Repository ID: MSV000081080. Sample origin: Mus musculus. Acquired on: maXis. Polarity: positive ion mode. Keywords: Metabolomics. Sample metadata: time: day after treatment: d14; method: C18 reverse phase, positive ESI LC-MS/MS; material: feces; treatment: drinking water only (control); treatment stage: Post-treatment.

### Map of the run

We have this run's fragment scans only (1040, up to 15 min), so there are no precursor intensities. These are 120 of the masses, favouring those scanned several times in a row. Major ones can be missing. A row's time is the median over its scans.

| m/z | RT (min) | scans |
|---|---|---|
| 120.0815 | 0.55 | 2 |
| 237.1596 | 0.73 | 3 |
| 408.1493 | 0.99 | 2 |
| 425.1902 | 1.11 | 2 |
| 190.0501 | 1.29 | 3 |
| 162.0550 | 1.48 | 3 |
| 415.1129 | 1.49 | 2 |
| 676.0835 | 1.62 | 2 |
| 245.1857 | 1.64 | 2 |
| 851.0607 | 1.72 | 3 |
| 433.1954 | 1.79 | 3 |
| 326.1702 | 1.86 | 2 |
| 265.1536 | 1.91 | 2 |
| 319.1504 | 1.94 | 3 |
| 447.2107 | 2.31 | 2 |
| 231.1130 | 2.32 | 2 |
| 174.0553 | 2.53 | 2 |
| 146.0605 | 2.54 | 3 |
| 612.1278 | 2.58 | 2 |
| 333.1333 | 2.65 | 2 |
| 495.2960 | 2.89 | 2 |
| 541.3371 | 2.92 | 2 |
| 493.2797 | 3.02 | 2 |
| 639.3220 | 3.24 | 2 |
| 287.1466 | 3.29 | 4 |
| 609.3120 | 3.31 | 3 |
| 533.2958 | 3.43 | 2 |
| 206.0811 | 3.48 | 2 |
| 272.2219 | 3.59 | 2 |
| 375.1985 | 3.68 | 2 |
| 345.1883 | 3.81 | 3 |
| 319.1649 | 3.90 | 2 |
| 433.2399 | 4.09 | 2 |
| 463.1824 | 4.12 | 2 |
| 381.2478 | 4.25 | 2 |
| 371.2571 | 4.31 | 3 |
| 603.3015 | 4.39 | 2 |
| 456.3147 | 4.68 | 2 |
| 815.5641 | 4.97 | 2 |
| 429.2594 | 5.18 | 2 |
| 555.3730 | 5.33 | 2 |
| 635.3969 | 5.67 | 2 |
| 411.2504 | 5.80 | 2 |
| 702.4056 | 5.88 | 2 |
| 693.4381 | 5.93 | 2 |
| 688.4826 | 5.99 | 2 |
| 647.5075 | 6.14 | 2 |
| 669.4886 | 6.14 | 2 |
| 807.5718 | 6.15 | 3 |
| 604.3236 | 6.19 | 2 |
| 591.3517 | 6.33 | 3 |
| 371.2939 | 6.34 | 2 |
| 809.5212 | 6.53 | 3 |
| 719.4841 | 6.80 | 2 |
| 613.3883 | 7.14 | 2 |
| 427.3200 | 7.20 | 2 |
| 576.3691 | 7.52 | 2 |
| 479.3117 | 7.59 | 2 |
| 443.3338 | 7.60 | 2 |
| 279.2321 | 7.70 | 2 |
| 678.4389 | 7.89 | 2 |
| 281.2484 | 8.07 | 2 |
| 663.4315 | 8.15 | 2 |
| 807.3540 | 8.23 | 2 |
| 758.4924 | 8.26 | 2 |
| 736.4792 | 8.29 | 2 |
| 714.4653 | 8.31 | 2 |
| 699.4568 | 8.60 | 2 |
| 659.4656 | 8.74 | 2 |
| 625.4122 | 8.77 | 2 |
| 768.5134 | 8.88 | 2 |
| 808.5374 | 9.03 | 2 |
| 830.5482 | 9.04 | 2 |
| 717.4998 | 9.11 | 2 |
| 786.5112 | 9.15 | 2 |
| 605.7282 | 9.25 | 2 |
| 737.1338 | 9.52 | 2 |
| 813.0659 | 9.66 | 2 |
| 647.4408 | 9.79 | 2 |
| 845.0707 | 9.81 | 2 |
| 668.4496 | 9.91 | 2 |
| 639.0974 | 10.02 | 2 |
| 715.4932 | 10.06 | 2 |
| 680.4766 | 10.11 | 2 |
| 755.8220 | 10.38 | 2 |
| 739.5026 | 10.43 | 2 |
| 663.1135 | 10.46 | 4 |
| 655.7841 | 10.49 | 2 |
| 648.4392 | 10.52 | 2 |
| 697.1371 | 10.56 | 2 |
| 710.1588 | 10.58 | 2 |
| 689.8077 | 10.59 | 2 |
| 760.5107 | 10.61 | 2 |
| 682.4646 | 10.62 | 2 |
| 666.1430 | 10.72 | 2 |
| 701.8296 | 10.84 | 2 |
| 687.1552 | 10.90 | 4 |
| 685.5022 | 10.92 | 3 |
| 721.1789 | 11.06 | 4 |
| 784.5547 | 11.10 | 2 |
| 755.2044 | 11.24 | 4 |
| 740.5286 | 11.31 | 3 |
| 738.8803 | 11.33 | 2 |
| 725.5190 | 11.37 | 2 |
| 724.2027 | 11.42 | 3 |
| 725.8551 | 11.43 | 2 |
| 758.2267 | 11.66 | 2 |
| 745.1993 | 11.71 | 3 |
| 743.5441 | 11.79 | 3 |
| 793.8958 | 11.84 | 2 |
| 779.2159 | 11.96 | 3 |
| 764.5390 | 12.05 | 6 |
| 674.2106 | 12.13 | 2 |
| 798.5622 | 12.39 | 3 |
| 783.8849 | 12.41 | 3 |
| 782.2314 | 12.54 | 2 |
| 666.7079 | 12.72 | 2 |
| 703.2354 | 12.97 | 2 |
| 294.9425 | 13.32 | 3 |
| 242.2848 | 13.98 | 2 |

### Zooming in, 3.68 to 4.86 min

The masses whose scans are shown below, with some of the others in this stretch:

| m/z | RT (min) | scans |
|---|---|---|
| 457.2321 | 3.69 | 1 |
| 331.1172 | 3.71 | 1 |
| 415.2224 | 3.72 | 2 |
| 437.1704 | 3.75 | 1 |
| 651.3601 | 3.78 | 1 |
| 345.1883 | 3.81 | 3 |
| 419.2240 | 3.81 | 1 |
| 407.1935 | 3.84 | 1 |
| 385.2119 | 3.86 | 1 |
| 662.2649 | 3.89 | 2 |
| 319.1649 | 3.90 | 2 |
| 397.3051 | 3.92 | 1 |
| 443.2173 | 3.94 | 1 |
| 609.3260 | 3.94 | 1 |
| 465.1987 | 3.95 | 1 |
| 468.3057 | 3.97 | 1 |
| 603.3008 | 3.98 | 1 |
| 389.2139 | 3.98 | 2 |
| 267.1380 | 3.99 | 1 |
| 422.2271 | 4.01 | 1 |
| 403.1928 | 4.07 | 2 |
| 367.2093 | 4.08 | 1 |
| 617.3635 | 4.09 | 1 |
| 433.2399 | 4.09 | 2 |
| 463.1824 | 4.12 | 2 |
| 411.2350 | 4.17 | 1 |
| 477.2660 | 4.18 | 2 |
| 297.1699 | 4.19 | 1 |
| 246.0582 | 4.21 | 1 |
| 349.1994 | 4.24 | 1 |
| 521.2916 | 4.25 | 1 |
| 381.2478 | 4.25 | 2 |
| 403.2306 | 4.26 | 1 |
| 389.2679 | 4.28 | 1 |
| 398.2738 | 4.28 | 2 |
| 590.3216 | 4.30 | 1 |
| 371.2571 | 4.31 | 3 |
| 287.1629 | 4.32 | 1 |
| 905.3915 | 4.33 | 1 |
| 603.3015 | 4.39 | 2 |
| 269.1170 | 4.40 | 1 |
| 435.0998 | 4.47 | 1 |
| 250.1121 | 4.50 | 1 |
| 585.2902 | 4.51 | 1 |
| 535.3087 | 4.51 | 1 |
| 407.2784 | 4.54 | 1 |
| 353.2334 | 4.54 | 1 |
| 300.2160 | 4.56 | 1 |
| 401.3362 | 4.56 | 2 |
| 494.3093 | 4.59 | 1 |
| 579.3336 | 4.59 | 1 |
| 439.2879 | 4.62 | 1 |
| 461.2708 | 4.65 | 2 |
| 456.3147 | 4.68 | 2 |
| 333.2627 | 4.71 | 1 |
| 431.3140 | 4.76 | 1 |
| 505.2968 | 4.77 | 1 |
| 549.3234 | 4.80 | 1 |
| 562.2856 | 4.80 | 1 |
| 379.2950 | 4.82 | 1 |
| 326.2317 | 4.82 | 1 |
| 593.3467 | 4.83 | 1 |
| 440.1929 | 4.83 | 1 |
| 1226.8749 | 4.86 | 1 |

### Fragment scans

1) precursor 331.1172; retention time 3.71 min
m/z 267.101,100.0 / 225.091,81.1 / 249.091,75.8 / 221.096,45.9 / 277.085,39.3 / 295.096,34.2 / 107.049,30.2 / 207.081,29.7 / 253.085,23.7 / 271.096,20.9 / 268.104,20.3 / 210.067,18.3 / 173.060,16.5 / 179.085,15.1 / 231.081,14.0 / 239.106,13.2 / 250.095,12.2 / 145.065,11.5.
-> Ion C18H19O6+, likely [M+H]+ of C18H18O6; structure open.
Peaks: 107.049 C7H7O+; 145.065 C10H9O+ loss of C8H10O5; 173.060 C11H9O2+ loss of C7H10O4; 179.085 C14H11+ loss of C4H8O6; 207.081 C15H11O+ loss of C3H8O5; 210.067 C14H10O2+•; 221.096 C16H13O+ loss of C2H6O5; 225.091 C15H13O2+ loss of C3H6O4; 231.081 C17H11O+; 239.106 C16H15O2+ loss of C2H4O4; 249.091 C17H13O2+; 253.085 C16H13O3+ loss of C2H6O3; 267.101 C17H15O3+ loss of CH2O2 + H2O; 271.096 C16H15O4+ loss of C2H4O2; 277.085 C18H13O3+ loss of 3 H2O; 295.096 C18H15O4+ loss of 2 H2O

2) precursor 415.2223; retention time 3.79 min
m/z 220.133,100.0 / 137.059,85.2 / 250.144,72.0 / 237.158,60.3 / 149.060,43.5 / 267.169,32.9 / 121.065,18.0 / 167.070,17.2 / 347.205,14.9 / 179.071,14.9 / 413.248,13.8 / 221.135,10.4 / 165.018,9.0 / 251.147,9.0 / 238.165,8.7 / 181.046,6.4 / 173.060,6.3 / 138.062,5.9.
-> Ion C23H31N2O5+, likely [M+H]+ of C23H30N2O5; structure open. Class: Phenols.
Peaks: 121.065 C8H9O+; 137.059 C8H9O2+; 149.060 C9H9O2+; 165.018 C8H5O4+; 167.070 C9H11O3+; 173.060 C11H9O2+; 179.071 C10H11O3+; 220.133 C13H18NO2+ loss of C10H13NO3; 237.158 C13H21N2O2+ loss of C10H10O3; 250.144 C14H20NO3+ loss of C9H11NO2; 267.169 C14H23N2O3+ loss of C9H8O2
Ranked candidates for C23H30N2O5 [M+H]+: COc1cc(CCC(=O)NCCCCNC(=O)CCc2ccc(O)cc2)ccc1O (in silico) 0.20; none of these 0.80

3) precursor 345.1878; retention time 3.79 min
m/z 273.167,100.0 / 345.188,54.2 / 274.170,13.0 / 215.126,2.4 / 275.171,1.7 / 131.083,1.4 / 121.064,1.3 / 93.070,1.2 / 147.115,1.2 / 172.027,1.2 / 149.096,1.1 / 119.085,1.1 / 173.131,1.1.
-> Ion C15H30NaO7+, likely [M+Na]+ of C15H30O7; structure open.
Peaks: 273.167 C12H26NaO5+ loss of C3H4O2; 345.188 C15H30NaO7+ (precursor)
Ranked candidates for C15H30O7 [M+Na]+: CC(O)COC(C)COC(C)COC(C)COCCC(=O)O 0.22; CC(O)COC(C)COC(C)COC(C)COC(C)C(=O)O (in silico) 0.12; CCCCOCCOCCOCCOCCOCCC(=O)O 0.07; none of these 0.59

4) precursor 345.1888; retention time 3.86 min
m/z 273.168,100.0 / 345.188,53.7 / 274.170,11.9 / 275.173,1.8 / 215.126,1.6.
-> Ion C15H30NaO7+, likely [M+Na]+ of C15H30O7; structure open.
Ranked candidates for C15H30O7 [M+Na]+: CC(O)COC(C)COC(C)COC(C)COCCC(=O)O 0.22; CC(O)COC(C)COC(C)COC(C)COC(C)C(=O)O (in silico) 0.12; CCCCOCCOCCOCCOCCOCCC(=O)O 0.07; none of these 0.59

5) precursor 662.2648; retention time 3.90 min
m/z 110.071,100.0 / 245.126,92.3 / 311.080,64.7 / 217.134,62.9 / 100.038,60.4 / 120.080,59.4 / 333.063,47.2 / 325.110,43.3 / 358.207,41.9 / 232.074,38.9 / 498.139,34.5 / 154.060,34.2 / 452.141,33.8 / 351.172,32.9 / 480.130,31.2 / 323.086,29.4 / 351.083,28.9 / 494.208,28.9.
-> Small ions: 120.080 C8H10N+. Possible markers: 120.080 (phenylalanine immonium). Formula: undetermined. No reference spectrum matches.

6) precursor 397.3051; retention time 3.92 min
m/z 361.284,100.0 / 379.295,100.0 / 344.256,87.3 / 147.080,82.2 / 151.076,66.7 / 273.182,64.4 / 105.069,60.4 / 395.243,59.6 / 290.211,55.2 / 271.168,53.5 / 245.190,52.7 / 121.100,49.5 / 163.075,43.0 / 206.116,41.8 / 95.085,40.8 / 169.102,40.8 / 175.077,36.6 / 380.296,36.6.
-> Best ion formula, uncertain: C22H41N2O4+.
Peaks: 95.085 C7H11+; 105.069 C8H9+; 121.100 C9H13+; 147.080 C10H11O+; 151.076 C9H11O2+; 163.075 C10H11O2+; 169.102 C13H13+; 206.116 C12H16NO2+; 273.182 C13H25N2O4+ loss of C9H16; 344.256 C22H34NO2+ loss of 2 H2O + NH3; 361.284 C22H37N2O2+ loss of 2 H2O; 379.295 C22H39N2O3+ loss of H2O

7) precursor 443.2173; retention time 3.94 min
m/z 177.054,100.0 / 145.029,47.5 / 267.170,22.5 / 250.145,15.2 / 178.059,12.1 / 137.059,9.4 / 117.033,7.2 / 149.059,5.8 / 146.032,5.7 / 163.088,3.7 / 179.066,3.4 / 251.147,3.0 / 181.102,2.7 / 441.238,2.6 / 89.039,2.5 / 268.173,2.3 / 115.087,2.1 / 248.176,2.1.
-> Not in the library, but it fragments like Diferuloyl putrescine (COc1cc(C=CC(=O)NCCCCNC(=O)C=Cc2ccc(O)c(OC)c2)ccc1O) offset by +2.0157 = +H2. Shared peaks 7, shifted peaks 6. Formula C24H30N2O6, [M+H]+. The formula is firmer than the structure.
Peaks: 115.087 C5H11N2O+; 117.033 C8H5O+; 145.029 C9H5O2+; 149.059 C9H9O2+; 177.054 C10H9O3+; 179.066 C5H11N2O5+; 250.145 C14H20NO3+ loss of C10H11NO3; 267.170 C14H23N2O3+ loss of C10H8O3

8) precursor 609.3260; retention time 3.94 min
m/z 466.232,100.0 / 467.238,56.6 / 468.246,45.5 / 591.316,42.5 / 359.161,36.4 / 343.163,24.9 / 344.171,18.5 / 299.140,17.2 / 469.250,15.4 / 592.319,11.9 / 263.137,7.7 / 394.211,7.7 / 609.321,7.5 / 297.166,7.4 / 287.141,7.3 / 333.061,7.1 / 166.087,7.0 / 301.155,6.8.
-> Ion C33H45N4O7+, likely [M+H]+ of C33H44N4O7; structure open.
Peaks: 166.087 C9H12NO2+; 263.137 C14H19N2O3+; 297.166 C11H25N2O7+; 299.140 C17H19N2O3+; 301.155 C17H21N2O3+; 333.061 C17H9N4O4+; 344.171 C16H26NO7+; 359.161 C19H23N2O5+; 394.211 C23H28N3O3+; 466.232 C26H32N3O5+ loss of C7H13NO2; 467.238 C26H33N3O5+•; 468.246 C26H34N3O5+ loss of C7H11NO2; 591.316 C33H43N4O6+ loss of H2O; 609.321 C33H45N4O7+ (precursor)

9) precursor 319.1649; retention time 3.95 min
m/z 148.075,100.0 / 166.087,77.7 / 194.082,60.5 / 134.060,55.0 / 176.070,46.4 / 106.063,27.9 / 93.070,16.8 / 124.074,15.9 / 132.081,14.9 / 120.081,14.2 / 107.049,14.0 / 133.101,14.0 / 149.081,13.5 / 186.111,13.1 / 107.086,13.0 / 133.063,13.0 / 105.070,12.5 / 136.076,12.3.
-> Best ion formula, uncertain: C17H23N2O4+.
Peaks: 93.070 C7H9+; 105.070 C8H9+; 107.049 C7H7O+; 107.086 C8H11+; 120.081 C8H10N+ loss of C9H13NO4; 132.081 C9H10N+ loss of C8H13NO4; 133.101 C10H13+ loss of C7H10N2O4; 134.060 C8H8NO+ loss of C9H15NO3; 136.076 C8H10NO+ loss of C9H13NO3; 148.075 C9H10NO+ loss of C8H13NO3; 166.087 C9H12NO2+ loss of C8H11NO2; 176.070 C10H10NO2+ loss of C7H13NO2; 186.111 C9H16NO3+ loss of C8H7NO; 194.082 C10H12NO3+ loss of C7H11NO

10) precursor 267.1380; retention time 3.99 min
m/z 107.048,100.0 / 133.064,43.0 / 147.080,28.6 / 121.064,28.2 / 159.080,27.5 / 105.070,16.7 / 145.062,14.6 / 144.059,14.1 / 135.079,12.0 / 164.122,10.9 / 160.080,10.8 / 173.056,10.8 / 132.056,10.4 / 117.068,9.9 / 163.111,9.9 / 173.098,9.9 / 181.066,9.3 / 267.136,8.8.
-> Composition C18H19O2+; not identified further.
Peaks: 105.070 C8H9+ loss of C10H10O2; 107.048 C7H7O+ loss of C11H12O; 121.064 C8H9O+ loss of C10H10O; 132.056 C9H8O+•; 133.064 C9H9O+ loss of C9H10O; 147.080 C10H11O+ loss of C8H8O; 159.080 C11H11O+ loss of C7H8O; 163.111 C11H15O+ loss of C7H4O; 181.066 C13H9O+ loss of C5H10O; 267.136 C18H19O2+ (precursor)
Ranked candidates: Enterodiol, OCC(Cc1cccc(O)c1)C(CO)Cc1cccc(O)c1 as [M+H-2H2O]+ 0.21; Dienestrol, CC=C(C(=CC)c1ccc(O)cc1)c1ccc(O)cc1 as [M+H]+ 0.09; 4b,5,6,10b,11,12-hexahydrochrysene-2,8-diol, Oc1ccc2c(c1)CCC1c3ccc(O)cc3CCC21 as [M+H]+ 0.07; Oc1ccc2c(c1)CCC1(C2)Cc2ccc(O)cc2C1 as [M+H]+ 0.06; Oc1ccc2c(c1)CC1(CC2)Cc2ccc(O)cc2C1 as [M+H]+ 0.04; none of these 0.53

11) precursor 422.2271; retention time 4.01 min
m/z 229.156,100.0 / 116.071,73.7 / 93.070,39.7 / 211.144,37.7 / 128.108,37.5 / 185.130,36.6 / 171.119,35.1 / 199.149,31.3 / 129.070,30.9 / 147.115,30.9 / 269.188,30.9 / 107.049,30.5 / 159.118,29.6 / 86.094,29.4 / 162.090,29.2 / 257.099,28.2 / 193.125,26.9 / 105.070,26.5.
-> Small ions: 159.118 C12H15+, 129.070 C10H9+, 116.071 C5H10NO2+, 105.070 C8H9+, 93.070 C7H9+. Formula: undetermined. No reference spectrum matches.

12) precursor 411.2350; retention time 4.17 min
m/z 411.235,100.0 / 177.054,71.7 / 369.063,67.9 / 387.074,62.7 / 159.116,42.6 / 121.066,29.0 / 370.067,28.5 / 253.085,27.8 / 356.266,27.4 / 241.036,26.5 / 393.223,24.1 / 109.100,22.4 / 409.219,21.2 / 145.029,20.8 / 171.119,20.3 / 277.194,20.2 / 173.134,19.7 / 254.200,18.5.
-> Precursor loses H2O to 393.223. Small ions: 159.116 C12H15+, 121.066 C8H9O+. Formula: undetermined. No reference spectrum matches.

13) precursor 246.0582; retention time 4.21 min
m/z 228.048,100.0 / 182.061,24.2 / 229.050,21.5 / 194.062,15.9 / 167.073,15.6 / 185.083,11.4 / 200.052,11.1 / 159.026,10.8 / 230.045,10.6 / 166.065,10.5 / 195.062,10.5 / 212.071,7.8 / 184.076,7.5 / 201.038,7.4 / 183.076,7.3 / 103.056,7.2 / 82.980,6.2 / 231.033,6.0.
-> Ion C13H12NO2S+, likely [M+H]+ of C13H11NO2S; structure open.
Peaks: 159.026 C10H7S+ loss of C3H5NO2; 166.065 C12H8N+ loss of CH4O2S; 167.073 C12H9N+•; 184.076 C12H10NO+ loss of CH2OS; 185.083 C12H11NO+•; 200.052 C12H10NS+ loss of CH2O2; 212.071 C13H10NO2+ loss of H2S; 228.048 C13H10NOS+ loss of H2O
Ranked candidates for C13H11NO2S [M+H]+: 2-(2-sulfanylanilino)benzoic acid, O=C(O)c1ccccc1Nc1ccccc1S 0.23; none of these 0.77

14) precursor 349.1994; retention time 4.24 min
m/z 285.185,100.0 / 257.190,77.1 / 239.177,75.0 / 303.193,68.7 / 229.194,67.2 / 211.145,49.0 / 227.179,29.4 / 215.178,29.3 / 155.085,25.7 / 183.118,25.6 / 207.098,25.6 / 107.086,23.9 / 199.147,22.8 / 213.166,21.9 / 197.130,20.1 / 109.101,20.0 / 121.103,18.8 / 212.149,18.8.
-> Ion C20H29O5+, likely [M+H]+ of C20H28O5; structure open.
Peaks: 107.086 C8H11+; 109.101 C8H13+; 155.085 C12H11+ loss of C8H18O5; 183.118 C14H15+ loss of C6H14O5; 199.147 C15H19+ loss of C5H10O5; 215.178 C16H23+ loss of C4H6O5; 227.179 C17H23+ loss of C3H6O5; 229.194 C17H25+ loss of C3H4O5; 257.190 C18H25O+ loss of C2H4O4; 285.185 C19H25O2+ loss of CH2O2 + H2O
Ranked candidates for C20H28O5 [M+H]+: Gibberellin A53, C=C1CC23CC1(O)CCC2C1(C)CCCC(C)(C(=O)O)C1C3C(=O)O 0.14; C=C1CC23CC1CCC2C1(CO)CCCC(C)(C(=O)O)C1C3C(=O)O 0.13; Gibberellin A14, C=C1CC23CC1CCC2C1(C)CCC(O)C(C)(C(=O)O)C1C3C(=O)O 0.08; C=C1CC23CC1CCC2C1(C)CCCC(C)(C(=O)O)C1(O)C3C(=O)O 0.04; none of these 0.61

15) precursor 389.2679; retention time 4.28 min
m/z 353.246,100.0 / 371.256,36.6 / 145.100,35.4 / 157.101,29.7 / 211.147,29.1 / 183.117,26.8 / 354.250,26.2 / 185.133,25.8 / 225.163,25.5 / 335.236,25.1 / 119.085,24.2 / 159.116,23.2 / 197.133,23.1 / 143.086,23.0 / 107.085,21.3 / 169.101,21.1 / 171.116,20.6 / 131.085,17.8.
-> Composition C24H37O4+; not identified further. Class: Steroids and steroid derivatives.
Peaks: 107.085 C8H11+; 119.085 C9H11+; 131.085 C10H11+; 143.086 C11H11+; 145.100 C11H13+; 157.101 C12H13+; 159.116 C12H15+; 169.101 C13H13+; 171.116 C13H15+; 183.117 C14H15+; 185.133 C14H17+; 197.133 C15H17+ loss of C9H20O4; 211.147 C16H19+ loss of C8H18O4; 225.163 C17H21+ loss of C7H16O4; 335.236 C24H31O+ loss of 3 H2O; 353.246 C24H33O2+ loss of 2 H2O; 371.256 C24H35O3+ loss of H2O

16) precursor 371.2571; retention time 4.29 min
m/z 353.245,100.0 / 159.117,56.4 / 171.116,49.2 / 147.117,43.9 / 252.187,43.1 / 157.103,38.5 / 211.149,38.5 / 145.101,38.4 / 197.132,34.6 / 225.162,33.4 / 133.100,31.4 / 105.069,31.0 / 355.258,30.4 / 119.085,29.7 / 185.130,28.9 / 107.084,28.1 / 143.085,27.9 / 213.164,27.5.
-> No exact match. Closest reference: a known compound, CC(CCC(=O)O)C1CCC2(O)C3C(O)CC4CC(O)CCC4(C)C3CCC12C ([M+H-2H2O]+ 373.2737), shifted by -2.0157 (-H2). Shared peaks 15, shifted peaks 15. Ion formula C24H35O3+. The formula is firmer than the structure.
Peaks: 105.069 C8H9+; 119.085 C9H11+; 133.100 C10H13+; 143.085 C11H11+; 145.101 C11H13+; 147.117 C11H15+; 159.117 C12H15+; 171.116 C13H15+; 197.132 C15H17+ loss of C9H18O3; 211.149 C16H19+ loss of C8H16O3; 213.164 C16H21+ loss of C8H14O3; 225.162 C17H21+ loss of C7H14O3; 252.187 C19H24+•; 353.245 C24H33O2+ loss of H2O

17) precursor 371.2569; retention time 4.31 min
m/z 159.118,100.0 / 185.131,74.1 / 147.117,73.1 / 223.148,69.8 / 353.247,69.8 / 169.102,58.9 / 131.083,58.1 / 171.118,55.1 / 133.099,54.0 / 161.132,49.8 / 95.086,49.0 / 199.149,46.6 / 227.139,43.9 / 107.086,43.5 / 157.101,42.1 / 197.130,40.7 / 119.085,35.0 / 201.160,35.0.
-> Composition C24H35O3+; not identified further.
Peaks: 95.086 C7H11+; 107.086 C8H11+; 119.085 C9H11+; 147.117 C11H15+; 157.101 C12H13+; 159.118 C12H15+; 161.132 C12H17+; 169.102 C13H13+; 185.131 C14H17+ loss of C10H18O3; 199.149 C15H19+ loss of C9H16O3; 223.148 C17H19+ loss of C7H16O3; 353.247 C24H33O2+ loss of H2O

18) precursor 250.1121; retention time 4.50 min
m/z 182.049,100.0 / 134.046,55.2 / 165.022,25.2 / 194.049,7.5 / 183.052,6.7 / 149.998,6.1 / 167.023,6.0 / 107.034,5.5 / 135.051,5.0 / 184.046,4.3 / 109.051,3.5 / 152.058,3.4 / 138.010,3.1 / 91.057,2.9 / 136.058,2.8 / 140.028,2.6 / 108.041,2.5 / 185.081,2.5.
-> Ion C11H16N5S+, likely [M+H]+ of C11H15N5S; structure open.
Peaks: 107.034 C4H3N4+ loss of C7H13NS; 134.046 C5H4N5+ loss of C6H12S; 165.022 C6H5N4S+ loss of C5H11N; 182.049 C6H8N5S+ loss of C5H8; 194.049 C7H8N5S+ loss of C4H8
Ranked candidates for C11H15N5S [M+H]+: N-(3-methylbut-2-enyl)-2-methylsulfanyl-7H-purin-6-amine, CSc1nc(NCC=C(C)C)c2[nH]cnc2n1 0.34; none of these 0.66

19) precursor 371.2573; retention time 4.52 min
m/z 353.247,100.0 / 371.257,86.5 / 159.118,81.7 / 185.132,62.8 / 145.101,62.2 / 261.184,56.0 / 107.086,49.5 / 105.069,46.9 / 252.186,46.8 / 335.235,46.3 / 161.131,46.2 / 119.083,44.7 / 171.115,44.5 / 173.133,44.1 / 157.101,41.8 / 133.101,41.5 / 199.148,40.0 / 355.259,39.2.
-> Ion C24H35O3+, likely [M+H-2H2O]+ of C24H38O5; structure open. Class: Steroids and steroid derivatives.
Peaks: 105.069 C8H9+; 107.086 C8H11+; 133.101 C10H13+; 145.101 C11H13+; 157.101 C12H13+; 173.133 C13H17+ loss of C11H18O3; 185.132 C14H17+ loss of C10H18O3; 199.148 C15H19+ loss of C9H16O3; 252.186 C19H24+•; 261.184 C17H25O2+ loss of C7H10O; 335.235 C24H31O+ loss of 2 H2O; 353.247 C24H33O2+ loss of H2O; 371.257 C24H35O3+ (precursor)
Ranked candidates for C24H38O5 [M+H-2H2O]+: 3beta,7alpha,12alpha-Trihydroxychol-5-en-24-oic Acid, CC(CCC(=O)O)C1CCC2C3C(O)C=C4CC(O)CCC4(C)C3CC(O)C12C 0.22; none of these 0.78

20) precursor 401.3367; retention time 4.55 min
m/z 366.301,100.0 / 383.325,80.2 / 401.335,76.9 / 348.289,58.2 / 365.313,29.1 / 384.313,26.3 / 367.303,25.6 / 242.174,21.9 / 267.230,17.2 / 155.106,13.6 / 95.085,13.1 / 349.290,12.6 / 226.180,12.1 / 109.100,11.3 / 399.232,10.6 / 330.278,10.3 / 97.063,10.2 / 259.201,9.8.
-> Ion C22H45N2O4+, likely [M+H]+ of C22H44N2O4; structure open.
Peaks: 95.085 C7H11+; 109.100 C8H13+; 155.106 C9H15O2+; 226.180 C13H24NO2+ loss of C9H21NO2; 242.174 C13H24NO3+ loss of C9H21NO; 259.201 C13H27N2O3+ loss of C9H18O; 267.230 C17H31O2+ loss of C5H14N2O2; 330.278 C22H36NO+; 348.289 C22H38NO2+ loss of 2 H2O + NH3; 366.301 C22H40NO3+ loss of H2O + NH3; 383.325 C22H43N2O3+ loss of H2O; 384.313 C22H42NO4+ loss of NH3; 401.335 C22H45N2O4+ (precursor)

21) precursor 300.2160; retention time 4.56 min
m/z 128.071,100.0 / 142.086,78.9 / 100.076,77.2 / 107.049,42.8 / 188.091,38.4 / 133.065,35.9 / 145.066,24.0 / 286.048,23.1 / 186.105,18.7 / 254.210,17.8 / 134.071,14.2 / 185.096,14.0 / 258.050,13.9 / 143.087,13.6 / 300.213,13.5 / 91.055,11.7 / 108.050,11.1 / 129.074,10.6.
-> Ion C16H30NO4+, likely [M+H]+ of C16H29NO4; structure open.
Peaks: 91.055 C7H7+; 100.076 C5H10NO+; 107.049 C7H7O+; 128.071 C6H10NO2+ loss of C10H20O2; 133.065 C9H9O+; 142.086 C7H12NO2+ loss of C9H18O2; 145.066 C10H9O+; 186.105 C13H14O+•; 188.091 C8H14NO4+ loss of C8H16; 254.210 C15H28NO2+ loss of CH2O2

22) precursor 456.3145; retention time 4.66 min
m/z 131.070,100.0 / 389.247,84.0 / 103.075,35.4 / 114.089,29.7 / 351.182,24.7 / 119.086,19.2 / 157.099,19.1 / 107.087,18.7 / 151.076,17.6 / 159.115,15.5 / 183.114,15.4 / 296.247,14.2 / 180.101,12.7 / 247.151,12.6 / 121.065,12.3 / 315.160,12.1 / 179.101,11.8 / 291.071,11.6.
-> Best ion formula, uncertain: C21H46NO9+. This ion alone may not settle the call. Much of the strong signal is not assigned to this ion.

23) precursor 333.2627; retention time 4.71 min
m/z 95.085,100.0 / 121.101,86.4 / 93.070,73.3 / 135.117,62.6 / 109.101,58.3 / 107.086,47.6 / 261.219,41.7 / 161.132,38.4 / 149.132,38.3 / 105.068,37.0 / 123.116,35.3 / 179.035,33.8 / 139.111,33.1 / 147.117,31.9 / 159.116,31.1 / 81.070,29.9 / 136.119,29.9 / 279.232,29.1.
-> [M+H]+ of C18H36O5; a weak lead is 9,10,11-trihydroxyoctadecanoic acid, CCCCCCCC(O)C(O)C(O)CCCCCCCC(=O)O or something close to it.
Peaks: 81.070 C6H9+; 93.070 C7H9+; 95.085 C7H11+; 107.086 C8H11+; 109.101 C8H13+; 121.101 C9H13+; 123.116 C9H15+; 135.117 C10H15+; 139.111 C9H15O+; 147.117 C11H15+; 149.132 C11H17+; 159.116 C12H15+; 161.132 C12H17+; 261.219 C18H29O+; 279.232 C18H31O2+ loss of 3 H2O

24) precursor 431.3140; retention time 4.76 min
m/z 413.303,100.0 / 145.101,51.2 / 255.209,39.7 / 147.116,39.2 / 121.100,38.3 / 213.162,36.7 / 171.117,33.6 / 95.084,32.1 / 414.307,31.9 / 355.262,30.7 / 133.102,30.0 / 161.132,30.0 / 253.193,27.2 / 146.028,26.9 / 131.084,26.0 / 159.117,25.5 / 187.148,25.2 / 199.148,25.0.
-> Composition C27H43O4+; not identified further.
Peaks: 133.102 C10H13+; 145.101 C11H13+; 147.116 C11H15+; 159.117 C12H15+; 161.132 C12H17+; 171.117 C13H15+; 187.148 C14H19+; 199.148 C15H19+; 213.162 C16H21+; 253.193 C19H25+ loss of C8H18O4; 255.209 C19H27+ loss of C8H16O4; 355.262 C24H35O2+ loss of C3H8O2; 413.303 C27H41O3+ loss of H2O

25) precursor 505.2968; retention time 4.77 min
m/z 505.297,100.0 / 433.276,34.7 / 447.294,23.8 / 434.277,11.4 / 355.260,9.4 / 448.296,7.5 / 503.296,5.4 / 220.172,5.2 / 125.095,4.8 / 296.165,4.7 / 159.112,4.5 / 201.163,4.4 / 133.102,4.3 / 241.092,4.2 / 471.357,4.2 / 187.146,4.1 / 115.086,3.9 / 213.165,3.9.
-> Small ions: 133.102 C10H13+, 115.086 C5H11N2O+. Formula: undetermined. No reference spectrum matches.

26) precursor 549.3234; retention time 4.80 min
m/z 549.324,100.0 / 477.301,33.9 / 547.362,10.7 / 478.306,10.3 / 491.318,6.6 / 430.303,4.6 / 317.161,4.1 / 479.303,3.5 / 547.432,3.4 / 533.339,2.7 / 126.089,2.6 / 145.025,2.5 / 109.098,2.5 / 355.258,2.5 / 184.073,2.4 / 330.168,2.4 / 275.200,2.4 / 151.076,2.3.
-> Small ions: 151.076 C9H11O2+. Formula: undetermined. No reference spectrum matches.

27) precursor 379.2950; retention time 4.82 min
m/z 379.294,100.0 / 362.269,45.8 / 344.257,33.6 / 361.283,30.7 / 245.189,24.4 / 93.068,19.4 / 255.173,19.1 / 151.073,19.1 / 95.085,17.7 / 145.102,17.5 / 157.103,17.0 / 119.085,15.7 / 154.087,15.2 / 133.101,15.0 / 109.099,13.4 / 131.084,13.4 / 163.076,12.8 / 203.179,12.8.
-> Composition C22H39N2O3+; not identified further.
Peaks: 95.085 C7H11+; 119.085 C9H11+; 133.101 C10H13+; 145.102 C11H13+; 163.076 C10H11O2+; 203.179 C15H23+ loss of C7H16N2O3; 245.189 C17H25O+ loss of C5H14N2O2; 344.257 C22H34NO2+ loss of H2O + NH3; 361.283 C22H37N2O2+ loss of H2O; 362.269 C22H36NO3+ loss of NH3; 379.294 C22H39N2O3+ (precursor)

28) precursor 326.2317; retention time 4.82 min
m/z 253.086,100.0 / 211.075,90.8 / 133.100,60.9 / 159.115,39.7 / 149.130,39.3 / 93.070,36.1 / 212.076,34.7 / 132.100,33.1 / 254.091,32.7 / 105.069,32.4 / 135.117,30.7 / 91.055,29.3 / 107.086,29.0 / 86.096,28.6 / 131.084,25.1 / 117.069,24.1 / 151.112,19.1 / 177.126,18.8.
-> Composition C18H32NO4+; not identified further. This scan alone may not settle the call. Much of the strong signal is not assigned to this ion.

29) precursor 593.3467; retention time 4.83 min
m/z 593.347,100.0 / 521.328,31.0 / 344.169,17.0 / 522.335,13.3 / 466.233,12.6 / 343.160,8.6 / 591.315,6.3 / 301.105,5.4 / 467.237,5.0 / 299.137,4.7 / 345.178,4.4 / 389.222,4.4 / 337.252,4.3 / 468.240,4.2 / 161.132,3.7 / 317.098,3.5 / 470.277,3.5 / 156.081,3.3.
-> Small ions: 161.132 C12H17+, 156.081 C11H10N+. Formula: undetermined. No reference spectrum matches.

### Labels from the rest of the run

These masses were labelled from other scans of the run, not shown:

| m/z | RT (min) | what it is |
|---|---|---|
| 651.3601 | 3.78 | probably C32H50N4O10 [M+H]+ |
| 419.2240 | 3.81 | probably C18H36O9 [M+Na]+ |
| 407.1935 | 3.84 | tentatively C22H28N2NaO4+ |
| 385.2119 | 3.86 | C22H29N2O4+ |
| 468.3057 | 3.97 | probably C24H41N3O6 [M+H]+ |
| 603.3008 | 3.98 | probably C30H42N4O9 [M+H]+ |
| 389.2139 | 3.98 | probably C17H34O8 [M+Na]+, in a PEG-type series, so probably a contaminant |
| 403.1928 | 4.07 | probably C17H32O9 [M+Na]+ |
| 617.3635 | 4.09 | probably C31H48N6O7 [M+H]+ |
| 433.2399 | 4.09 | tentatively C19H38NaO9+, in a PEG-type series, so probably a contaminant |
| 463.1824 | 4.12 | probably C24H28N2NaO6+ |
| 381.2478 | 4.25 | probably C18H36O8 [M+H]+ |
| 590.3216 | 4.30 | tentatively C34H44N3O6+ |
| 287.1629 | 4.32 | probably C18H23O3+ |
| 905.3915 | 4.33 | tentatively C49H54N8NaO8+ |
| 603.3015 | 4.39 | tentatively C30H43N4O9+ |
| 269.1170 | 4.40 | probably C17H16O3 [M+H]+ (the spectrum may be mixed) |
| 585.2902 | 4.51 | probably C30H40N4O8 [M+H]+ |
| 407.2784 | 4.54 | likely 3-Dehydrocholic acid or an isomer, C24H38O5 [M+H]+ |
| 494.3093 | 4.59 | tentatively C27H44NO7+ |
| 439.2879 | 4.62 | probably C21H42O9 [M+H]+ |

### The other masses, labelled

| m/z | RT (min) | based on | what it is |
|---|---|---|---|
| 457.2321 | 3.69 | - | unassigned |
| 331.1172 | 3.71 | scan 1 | probably C18H18O6 [M+H]+ |
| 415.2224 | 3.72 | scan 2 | probably C23H30N2O5 [M+H]+ |
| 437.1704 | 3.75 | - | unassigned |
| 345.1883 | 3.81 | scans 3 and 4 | probably C15H30O7 [M+Na]+, in a PEG-type series, so probably a contaminant |
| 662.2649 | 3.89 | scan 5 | unassigned |
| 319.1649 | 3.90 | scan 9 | tentatively C17H23N2O4+ |
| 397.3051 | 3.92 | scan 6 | tentatively C22H41N2O4+ |
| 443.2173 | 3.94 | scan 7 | probably C24H30N2O6 [M+H]+ |
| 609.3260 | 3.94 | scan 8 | probably C33H44N4O7 [M+H]+ |
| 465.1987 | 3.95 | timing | probably [M+Na]+ of the molecule that gives 443.2173 (C24H30N2O6) |
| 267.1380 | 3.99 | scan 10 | C18H19O2+ |
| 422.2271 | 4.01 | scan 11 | unassigned |
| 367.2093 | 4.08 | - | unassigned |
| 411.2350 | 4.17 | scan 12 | unassigned |
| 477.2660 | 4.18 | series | probably a PEG-type polymer or detergent, one of a series with steps of C2H4O |
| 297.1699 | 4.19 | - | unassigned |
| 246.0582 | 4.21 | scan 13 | probably C13H11NO2S [M+H]+ |
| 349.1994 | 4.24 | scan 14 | probably C20H28O5 [M+H]+ |
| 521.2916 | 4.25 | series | probably a PEG-type polymer or detergent, one of a series with steps of C2H4O |
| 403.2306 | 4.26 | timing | probably [M+Na]+ of the molecule that gives 381.2478 (C18H36O8) |
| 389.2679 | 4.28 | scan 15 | C24H37O4+ |
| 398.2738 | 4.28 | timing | probably [M+NH4]+ of the molecule that gives 381.2478 (C18H36O8) |
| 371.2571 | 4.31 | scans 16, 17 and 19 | probably C24H38O5 [M+H-2H2O]+ |
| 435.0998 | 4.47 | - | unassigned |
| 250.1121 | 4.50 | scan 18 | probably C11H15N5S [M+H]+ |
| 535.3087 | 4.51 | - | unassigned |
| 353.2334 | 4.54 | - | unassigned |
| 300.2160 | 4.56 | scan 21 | probably C16H29NO4 [M+H]+ |
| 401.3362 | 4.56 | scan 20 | probably C22H44N2O4 [M+H]+ |
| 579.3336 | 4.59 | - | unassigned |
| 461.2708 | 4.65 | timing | probably [M+Na]+ of the molecule that gives 439.2879 (C21H42O9) |
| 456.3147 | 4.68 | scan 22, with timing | probably [M+NH4]+ of the molecule that gives 439.2879 (C21H42O9) |
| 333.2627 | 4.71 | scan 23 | tentatively 9,10,11-trihydroxyoctadecanoic acid or an isomer, C18H36O5 [M+H]+ |
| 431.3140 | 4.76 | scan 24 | C27H43O4+ |
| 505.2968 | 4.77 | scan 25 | unassigned |
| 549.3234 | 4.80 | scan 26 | unassigned |
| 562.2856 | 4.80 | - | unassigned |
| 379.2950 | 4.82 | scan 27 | C22H39N2O3+ |
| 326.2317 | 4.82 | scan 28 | probably C18H32NO4+ (the spectrum may be mixed) |
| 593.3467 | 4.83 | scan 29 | unassigned |
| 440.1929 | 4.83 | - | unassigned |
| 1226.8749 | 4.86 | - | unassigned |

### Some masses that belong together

- At 3.94 min, 2 masses probably come from one molecule, C24H30N2O6: 443.2173 [M+H]+ and 465.1987 [M+Na]+.
- At 4.25 min, 3 masses probably come from one molecule, C18H36O8: 381.2478 [M+H]+, 403.2306 [M+Na]+ and 398.2738 [M+NH4]+.
- At 4.62 min, 3 masses probably come from one molecule, C21H42O9: 439.2879 [M+H]+, 461.2708 [M+Na]+ and 456.3147 [M+NH4]+.